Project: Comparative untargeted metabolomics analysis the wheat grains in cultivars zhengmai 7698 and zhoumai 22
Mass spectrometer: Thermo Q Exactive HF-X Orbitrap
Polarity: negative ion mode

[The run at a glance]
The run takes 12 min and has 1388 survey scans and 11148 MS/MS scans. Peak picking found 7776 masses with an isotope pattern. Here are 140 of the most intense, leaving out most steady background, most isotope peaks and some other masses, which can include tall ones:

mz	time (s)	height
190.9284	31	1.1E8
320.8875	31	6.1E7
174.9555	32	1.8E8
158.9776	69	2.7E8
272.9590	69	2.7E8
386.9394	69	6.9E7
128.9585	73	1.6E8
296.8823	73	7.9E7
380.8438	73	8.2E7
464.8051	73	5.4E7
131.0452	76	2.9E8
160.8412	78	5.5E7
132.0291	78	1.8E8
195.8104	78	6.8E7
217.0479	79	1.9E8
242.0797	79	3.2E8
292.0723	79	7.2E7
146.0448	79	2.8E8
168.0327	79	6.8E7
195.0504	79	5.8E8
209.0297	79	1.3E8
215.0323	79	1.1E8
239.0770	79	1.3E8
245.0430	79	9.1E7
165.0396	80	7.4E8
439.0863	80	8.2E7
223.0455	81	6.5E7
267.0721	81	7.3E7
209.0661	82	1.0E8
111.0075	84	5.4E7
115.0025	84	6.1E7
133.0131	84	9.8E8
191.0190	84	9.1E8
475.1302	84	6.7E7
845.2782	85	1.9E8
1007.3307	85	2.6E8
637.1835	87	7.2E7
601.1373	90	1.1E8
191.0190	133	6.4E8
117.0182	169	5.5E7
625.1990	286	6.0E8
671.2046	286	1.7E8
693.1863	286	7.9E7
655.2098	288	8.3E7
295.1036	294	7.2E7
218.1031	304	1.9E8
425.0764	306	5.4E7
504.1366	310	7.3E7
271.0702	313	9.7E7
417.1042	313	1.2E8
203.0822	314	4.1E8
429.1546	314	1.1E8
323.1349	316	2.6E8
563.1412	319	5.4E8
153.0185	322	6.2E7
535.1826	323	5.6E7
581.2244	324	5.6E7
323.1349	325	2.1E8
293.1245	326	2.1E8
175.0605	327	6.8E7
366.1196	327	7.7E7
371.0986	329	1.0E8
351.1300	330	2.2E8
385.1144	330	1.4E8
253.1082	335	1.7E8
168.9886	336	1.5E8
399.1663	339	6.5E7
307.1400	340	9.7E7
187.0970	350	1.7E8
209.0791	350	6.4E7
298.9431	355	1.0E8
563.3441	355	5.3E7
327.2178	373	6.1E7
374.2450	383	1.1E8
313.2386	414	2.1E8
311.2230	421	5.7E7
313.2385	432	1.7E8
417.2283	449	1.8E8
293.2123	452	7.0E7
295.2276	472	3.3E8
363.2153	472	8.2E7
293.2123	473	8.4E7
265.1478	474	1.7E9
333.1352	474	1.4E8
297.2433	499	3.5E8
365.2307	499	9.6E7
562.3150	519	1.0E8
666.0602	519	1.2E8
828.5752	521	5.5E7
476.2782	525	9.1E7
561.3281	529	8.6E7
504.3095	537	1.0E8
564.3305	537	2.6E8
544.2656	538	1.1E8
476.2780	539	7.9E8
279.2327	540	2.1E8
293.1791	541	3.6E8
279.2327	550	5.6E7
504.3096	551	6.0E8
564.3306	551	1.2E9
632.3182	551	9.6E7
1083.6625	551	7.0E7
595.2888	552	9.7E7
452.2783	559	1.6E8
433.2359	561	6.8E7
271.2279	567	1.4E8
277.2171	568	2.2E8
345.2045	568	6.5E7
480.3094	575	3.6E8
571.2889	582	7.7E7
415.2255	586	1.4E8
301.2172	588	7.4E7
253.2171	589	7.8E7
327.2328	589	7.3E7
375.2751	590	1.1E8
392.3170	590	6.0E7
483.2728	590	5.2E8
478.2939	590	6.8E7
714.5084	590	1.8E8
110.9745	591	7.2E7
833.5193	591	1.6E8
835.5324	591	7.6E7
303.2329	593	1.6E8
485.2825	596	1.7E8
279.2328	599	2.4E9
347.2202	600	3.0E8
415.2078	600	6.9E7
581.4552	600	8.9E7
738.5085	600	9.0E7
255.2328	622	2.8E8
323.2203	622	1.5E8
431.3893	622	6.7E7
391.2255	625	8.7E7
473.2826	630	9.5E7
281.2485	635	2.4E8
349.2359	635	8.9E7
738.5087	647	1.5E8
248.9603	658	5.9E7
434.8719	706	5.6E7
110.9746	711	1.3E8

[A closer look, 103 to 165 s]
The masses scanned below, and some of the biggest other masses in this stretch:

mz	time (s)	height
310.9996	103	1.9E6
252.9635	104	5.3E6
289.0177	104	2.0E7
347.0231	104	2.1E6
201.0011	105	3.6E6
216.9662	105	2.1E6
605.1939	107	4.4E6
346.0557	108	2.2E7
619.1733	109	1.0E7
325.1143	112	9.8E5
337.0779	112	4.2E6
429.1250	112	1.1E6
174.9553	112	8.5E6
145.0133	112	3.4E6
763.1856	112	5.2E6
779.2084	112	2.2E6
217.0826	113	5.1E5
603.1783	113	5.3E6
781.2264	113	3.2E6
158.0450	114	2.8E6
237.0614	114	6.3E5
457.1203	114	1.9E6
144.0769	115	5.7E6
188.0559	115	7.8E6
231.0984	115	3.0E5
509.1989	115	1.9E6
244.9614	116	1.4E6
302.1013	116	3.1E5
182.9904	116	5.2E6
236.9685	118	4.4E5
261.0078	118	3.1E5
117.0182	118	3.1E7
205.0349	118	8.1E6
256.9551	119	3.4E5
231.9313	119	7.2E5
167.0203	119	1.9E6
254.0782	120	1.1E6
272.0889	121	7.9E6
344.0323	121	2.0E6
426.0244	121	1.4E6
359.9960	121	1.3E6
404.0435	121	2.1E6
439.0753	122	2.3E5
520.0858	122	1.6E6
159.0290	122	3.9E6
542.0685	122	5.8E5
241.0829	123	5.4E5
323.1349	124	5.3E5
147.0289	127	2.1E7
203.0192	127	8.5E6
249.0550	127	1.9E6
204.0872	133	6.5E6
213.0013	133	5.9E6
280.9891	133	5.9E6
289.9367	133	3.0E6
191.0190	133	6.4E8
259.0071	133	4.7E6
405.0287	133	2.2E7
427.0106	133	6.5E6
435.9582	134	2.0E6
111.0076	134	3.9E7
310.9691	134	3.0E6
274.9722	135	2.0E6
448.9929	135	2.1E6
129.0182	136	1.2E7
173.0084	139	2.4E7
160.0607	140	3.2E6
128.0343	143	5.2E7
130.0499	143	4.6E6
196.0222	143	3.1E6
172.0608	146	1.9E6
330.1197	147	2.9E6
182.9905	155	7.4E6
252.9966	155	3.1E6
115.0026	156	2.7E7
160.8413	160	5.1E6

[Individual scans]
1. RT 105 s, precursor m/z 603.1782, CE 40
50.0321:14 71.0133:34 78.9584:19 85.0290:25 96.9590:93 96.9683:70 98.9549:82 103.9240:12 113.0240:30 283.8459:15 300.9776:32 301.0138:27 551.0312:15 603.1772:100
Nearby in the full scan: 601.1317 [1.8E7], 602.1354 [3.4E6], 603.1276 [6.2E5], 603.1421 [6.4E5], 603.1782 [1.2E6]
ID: Tentative composition C22H35O19-. This scan alone may not settle the call. Much of the strong signal is not assigned to this ion. The spectrum may be mixed.

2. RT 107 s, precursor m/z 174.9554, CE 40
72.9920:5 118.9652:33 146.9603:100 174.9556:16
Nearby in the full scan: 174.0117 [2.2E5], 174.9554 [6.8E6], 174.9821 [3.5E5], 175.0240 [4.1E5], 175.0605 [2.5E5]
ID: Likely inorganic or metal-containing ion. (p = 0.80)

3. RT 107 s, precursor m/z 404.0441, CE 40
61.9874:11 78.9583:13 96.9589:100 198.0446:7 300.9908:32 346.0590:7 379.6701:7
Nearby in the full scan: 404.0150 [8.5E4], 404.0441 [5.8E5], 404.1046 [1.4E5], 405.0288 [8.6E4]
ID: Likely inorganic or metal-containing ion. (p = 0.80)

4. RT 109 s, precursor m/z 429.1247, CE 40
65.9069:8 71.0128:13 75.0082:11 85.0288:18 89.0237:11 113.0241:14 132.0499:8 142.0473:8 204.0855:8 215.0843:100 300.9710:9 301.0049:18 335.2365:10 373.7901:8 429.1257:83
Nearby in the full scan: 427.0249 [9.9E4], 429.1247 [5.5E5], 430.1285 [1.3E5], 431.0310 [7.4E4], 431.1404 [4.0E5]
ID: Unassigned.

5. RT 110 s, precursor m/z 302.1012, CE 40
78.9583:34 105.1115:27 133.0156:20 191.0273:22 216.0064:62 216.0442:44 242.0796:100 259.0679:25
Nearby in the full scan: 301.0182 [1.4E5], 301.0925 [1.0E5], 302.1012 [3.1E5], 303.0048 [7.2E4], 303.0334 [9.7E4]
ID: Tentative composition C9H21NO8P-.

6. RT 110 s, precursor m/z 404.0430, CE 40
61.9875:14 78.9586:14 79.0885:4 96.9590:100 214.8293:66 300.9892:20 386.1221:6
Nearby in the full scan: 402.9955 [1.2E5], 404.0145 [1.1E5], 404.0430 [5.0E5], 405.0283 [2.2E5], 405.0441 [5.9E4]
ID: Likely inorganic or metal-containing ion. This scan alone may not settle the call. (p = 0.78)

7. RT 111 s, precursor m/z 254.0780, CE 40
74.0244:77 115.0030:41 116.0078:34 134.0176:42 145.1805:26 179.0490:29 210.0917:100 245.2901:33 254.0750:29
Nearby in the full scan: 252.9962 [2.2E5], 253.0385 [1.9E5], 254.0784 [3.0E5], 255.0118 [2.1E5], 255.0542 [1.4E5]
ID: Composition C10H12N3O5-; not identified further. This scan alone may not settle the call.

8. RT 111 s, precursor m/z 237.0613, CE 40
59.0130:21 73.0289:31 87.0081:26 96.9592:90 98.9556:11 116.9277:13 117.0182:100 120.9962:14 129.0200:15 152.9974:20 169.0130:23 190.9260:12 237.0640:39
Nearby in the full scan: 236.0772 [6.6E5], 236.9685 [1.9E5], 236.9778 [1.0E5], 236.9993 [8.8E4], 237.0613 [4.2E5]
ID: Tentative composition C8H13O8-. This ion alone may not settle the call. (p = 0.89) The spectrum may be mixed.
Assigned peaks:
59.0130 C2H3O2-
73.0289 C3H5O2-
87.0081 C3H3O3-
117.0182 C4H5O4-
169.0130 C7H5O5-

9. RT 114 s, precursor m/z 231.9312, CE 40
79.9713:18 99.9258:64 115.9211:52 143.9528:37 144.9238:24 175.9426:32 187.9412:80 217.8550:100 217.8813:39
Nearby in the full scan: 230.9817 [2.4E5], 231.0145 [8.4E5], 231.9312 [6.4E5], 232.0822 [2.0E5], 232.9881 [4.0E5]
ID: Likely inorganic or metal-containing ion. (p = 0.65)

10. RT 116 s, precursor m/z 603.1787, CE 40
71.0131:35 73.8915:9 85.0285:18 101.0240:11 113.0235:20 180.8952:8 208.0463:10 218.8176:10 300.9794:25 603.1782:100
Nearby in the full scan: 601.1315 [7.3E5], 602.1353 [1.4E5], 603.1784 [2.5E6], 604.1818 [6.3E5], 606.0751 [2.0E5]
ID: No annotation.

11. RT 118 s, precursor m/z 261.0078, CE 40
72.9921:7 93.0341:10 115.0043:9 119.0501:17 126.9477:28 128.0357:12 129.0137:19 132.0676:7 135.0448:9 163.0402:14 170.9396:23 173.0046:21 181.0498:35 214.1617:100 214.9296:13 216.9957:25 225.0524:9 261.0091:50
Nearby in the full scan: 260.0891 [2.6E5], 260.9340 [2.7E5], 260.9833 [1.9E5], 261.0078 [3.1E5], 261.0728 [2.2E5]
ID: Neutral losses: SO3 to 181.0498. The spectrum may be mixed.

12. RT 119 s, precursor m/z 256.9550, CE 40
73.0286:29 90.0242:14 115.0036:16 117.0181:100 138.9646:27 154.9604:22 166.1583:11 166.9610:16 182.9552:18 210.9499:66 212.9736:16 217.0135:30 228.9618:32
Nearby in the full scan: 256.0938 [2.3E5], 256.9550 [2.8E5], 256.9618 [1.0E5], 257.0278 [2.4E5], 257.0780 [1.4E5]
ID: Likely inorganic or metal-containing ion. (p = 0.80) The spectrum may be mixed.

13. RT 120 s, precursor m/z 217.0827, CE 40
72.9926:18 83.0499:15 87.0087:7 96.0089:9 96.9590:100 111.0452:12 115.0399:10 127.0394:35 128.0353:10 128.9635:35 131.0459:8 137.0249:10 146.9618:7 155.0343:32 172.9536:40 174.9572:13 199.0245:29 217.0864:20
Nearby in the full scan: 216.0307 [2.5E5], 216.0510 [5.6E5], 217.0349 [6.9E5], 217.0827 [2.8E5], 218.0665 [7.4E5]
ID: No annotation. The spectrum may be mixed.

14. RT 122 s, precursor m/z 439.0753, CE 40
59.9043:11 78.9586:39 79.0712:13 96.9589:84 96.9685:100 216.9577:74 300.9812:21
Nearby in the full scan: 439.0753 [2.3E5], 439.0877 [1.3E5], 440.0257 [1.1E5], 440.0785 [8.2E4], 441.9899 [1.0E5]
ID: Likely inorganic or metal-containing ion. (p = 0.80)

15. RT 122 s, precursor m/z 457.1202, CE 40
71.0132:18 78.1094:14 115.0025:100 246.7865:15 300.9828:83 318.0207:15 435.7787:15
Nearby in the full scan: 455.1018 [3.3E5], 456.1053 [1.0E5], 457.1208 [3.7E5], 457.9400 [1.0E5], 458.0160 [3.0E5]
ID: Composition C16H25O15-; not identified further. This scan alone may not settle the call. Much of the strong signal is not assigned to this ion.

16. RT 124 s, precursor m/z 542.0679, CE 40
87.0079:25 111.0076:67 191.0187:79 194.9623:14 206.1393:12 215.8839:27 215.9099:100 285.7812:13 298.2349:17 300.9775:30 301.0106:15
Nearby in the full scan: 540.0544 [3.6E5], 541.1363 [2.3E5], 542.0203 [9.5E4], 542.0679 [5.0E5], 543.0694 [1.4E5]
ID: Not annotated.

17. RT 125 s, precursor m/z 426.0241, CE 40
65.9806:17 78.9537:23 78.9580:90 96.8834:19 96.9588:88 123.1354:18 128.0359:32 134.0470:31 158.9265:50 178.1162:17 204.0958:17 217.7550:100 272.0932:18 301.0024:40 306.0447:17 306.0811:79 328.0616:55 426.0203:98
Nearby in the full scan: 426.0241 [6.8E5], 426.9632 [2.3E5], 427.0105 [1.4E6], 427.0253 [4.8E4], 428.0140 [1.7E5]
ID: Tentative composition C10H14N5O10P2-. This scan alone may not settle the call.

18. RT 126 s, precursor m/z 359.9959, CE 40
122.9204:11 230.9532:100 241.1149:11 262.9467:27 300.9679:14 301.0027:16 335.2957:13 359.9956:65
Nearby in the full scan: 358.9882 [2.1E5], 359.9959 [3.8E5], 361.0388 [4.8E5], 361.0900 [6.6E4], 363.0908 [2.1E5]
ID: Likely inorganic or metal-containing ion. (p = 0.80)

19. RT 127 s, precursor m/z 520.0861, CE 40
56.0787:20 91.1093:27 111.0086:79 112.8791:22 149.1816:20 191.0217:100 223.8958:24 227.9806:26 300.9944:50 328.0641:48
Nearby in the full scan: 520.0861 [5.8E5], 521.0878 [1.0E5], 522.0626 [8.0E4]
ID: Formula candidates: C19H23NO14P-, score 0.87. Top candidate: [M-H]- of C19H24NO14P. Under C19H23NO14P-: fragments: 300.9944 C7H10O11P-, 111.0086 C5H3O3-.

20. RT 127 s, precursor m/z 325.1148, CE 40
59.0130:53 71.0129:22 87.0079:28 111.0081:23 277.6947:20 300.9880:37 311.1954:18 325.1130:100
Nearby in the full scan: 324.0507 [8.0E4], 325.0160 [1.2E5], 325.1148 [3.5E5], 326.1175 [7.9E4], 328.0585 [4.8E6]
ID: Ion C12H21O10-, likely [M-H]- of C12H22O10; structure open. (p = 0.74).
Possible structures for C12H22O10 [M-H]- (probability):
Neohesperidose, CC1OC(OC2C(O)OC(CO)C(O)C2O)C(O)C(O)C1O 44%
Robinose, CC1OC(OCC2OC(O)C(O)C(O)C2O)C(O)C(O)C1O 6%
CC(O)C1OC(OC2C(O)C(O)OC(CO)C2O)C(O)C1O 5%
something else 45%
Assigned peaks:
59.0130 C2H3O2-
71.0129 C3H3O2-
87.0079 C3H3O3-
111.0081 C5H3O3-
325.1130 precursor

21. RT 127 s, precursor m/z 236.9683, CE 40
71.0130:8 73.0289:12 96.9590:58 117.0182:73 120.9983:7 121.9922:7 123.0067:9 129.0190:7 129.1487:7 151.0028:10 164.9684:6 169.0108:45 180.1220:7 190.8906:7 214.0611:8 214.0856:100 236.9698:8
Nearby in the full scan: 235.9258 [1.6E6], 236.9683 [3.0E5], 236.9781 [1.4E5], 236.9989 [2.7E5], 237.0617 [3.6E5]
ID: Unassigned. The spectrum may be mixed.

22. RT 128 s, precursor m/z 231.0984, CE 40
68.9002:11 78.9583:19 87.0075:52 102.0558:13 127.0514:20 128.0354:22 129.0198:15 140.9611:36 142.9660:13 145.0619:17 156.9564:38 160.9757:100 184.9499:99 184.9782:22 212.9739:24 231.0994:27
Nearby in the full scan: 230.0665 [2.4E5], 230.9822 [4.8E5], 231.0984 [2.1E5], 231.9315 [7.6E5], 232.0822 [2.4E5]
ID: No annotation. The spectrum may be mixed.

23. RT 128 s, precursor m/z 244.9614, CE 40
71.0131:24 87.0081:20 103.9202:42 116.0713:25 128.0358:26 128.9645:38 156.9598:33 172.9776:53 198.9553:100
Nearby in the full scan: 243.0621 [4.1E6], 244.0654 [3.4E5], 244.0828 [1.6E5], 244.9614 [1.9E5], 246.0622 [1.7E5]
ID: Likely inorganic or metal-containing ion. (p = 0.80) The spectrum may be mixed.

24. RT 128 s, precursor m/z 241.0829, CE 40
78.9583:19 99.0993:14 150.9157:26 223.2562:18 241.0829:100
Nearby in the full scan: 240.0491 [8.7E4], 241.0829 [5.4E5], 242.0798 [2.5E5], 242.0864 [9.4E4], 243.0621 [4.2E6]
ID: Tentative composition C10H13N2O5-. This ion alone may not settle the call.

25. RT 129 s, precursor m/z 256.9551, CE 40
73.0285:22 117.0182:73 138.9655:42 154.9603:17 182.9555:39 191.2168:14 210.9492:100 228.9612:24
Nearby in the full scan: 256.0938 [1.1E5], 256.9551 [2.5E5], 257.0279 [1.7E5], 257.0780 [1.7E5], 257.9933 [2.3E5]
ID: Likely inorganic or metal-containing ion. (p = 0.80) The spectrum may be mixed.

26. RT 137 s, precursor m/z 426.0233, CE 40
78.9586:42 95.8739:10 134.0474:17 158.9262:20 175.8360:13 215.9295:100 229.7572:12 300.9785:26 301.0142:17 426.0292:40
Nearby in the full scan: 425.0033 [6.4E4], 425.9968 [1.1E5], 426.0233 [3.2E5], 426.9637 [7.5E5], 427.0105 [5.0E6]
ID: Tentative composition C10H14N5O10P2-.

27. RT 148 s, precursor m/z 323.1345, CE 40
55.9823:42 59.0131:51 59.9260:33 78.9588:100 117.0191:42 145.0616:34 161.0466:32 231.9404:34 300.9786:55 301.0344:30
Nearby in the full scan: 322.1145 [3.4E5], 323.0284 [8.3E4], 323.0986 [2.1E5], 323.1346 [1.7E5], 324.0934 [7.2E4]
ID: Tentative composition C13H23O9-. Much of the strong signal is not assigned to this ion. The spectrum may be mixed.

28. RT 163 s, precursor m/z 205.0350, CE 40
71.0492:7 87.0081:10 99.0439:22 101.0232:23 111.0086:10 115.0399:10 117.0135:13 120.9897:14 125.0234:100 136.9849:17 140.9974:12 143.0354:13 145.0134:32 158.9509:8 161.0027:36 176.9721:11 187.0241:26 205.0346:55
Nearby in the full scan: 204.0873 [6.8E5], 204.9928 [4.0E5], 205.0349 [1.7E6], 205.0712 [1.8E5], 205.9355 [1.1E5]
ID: Composition C7H9O7-; not identified further. (p = 0.99). Likely class: Carboxylic acids and derivatives.
Assigned peaks:
71.0492 C4H7O-
87.0081 C3H3O3-
99.0439 C5H7O2-
101.0232 C4H5O3-
111.0086 C5H3O3- loss of C2H6O4
115.0399 C5H7O3- loss of C2H2O4
125.0234 C6H5O3- loss of CH4O4
145.0134 C5H5O5- loss of C2H4O2
187.0241 C7H7O6- loss of H2O
205.0346 precursor

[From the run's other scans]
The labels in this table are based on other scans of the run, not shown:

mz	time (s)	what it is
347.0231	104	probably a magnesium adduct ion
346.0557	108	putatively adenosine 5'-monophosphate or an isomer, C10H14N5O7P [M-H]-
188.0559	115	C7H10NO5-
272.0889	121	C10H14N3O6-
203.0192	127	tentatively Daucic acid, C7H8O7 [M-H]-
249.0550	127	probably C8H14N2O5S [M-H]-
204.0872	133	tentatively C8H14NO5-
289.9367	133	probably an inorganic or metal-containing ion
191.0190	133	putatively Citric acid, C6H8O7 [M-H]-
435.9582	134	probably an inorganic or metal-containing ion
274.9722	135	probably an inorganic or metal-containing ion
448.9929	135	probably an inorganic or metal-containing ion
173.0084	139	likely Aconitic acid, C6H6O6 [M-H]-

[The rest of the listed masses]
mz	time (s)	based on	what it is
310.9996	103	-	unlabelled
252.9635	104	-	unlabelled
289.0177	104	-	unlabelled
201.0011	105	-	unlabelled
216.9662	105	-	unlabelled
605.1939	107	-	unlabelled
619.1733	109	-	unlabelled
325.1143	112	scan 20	probably C12H22O10 [M-H]-
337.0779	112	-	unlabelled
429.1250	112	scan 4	unlabelled
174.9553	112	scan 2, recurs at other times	probably an inorganic or metal-containing ion (perhaps background, or a peak's tail)
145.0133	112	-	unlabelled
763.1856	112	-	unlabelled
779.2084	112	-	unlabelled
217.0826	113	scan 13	unlabelled
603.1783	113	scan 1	tentatively C22H35O19- (the spectrum may be mixed)
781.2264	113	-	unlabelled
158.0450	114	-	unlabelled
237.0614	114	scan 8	tentatively C8H13O8- (the spectrum may be mixed)
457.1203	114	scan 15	probably C16H25O15- (the spectrum may be mixed)
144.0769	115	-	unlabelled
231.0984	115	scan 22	unlabelled
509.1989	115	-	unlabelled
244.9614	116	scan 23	probably an inorganic or metal-containing ion
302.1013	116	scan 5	tentatively C9H21NO8P-
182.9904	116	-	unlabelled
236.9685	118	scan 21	unlabelled
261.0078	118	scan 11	unlabelled
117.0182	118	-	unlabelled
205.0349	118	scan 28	C7H9O7-
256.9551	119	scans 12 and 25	probably an inorganic or metal-containing ion
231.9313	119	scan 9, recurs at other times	probably an inorganic or metal-containing ion (perhaps background, or a peak's tail)
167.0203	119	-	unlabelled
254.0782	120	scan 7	probably C10H12N3O5-
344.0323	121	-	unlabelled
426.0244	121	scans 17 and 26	tentatively C10H14N5O10P2-
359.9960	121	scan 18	probably an inorganic or metal-containing ion
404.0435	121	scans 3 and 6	probably an inorganic or metal-containing ion
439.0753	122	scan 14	probably an inorganic or metal-containing ion
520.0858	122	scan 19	unlabelled
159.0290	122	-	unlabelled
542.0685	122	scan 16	unlabelled
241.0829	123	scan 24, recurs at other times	tentatively C10H13N2O5- (perhaps background, or a peak's tail)
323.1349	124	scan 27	tentatively C13H23O9- (the spectrum may be mixed)
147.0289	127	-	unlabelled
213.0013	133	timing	probably [M+Na-2H]- of the molecule that gives 191.0190 (putatively Citric acid)
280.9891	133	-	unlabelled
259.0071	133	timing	probably [M-H+HCOONa]- of the molecule that gives 191.0190 (putatively Citric acid)
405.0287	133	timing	probably [2M+Na-2H]- of the molecule that gives 191.0190 (putatively Citric acid)
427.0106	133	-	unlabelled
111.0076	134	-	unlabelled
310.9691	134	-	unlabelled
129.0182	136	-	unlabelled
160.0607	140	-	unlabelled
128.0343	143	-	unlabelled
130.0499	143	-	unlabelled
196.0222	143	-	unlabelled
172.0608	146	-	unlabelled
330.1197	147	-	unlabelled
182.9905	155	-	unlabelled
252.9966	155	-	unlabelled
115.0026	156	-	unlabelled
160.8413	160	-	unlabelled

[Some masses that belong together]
- At 133 s, 4 masses probably come from one molecule, putatively Citric acid (C6H8O7): 191.0190 [M-H]-, 213.0013 [M+Na-2H]-, 259.0071 [M-H+HCOONa]- and 405.0287 [2M+Na-2H]-.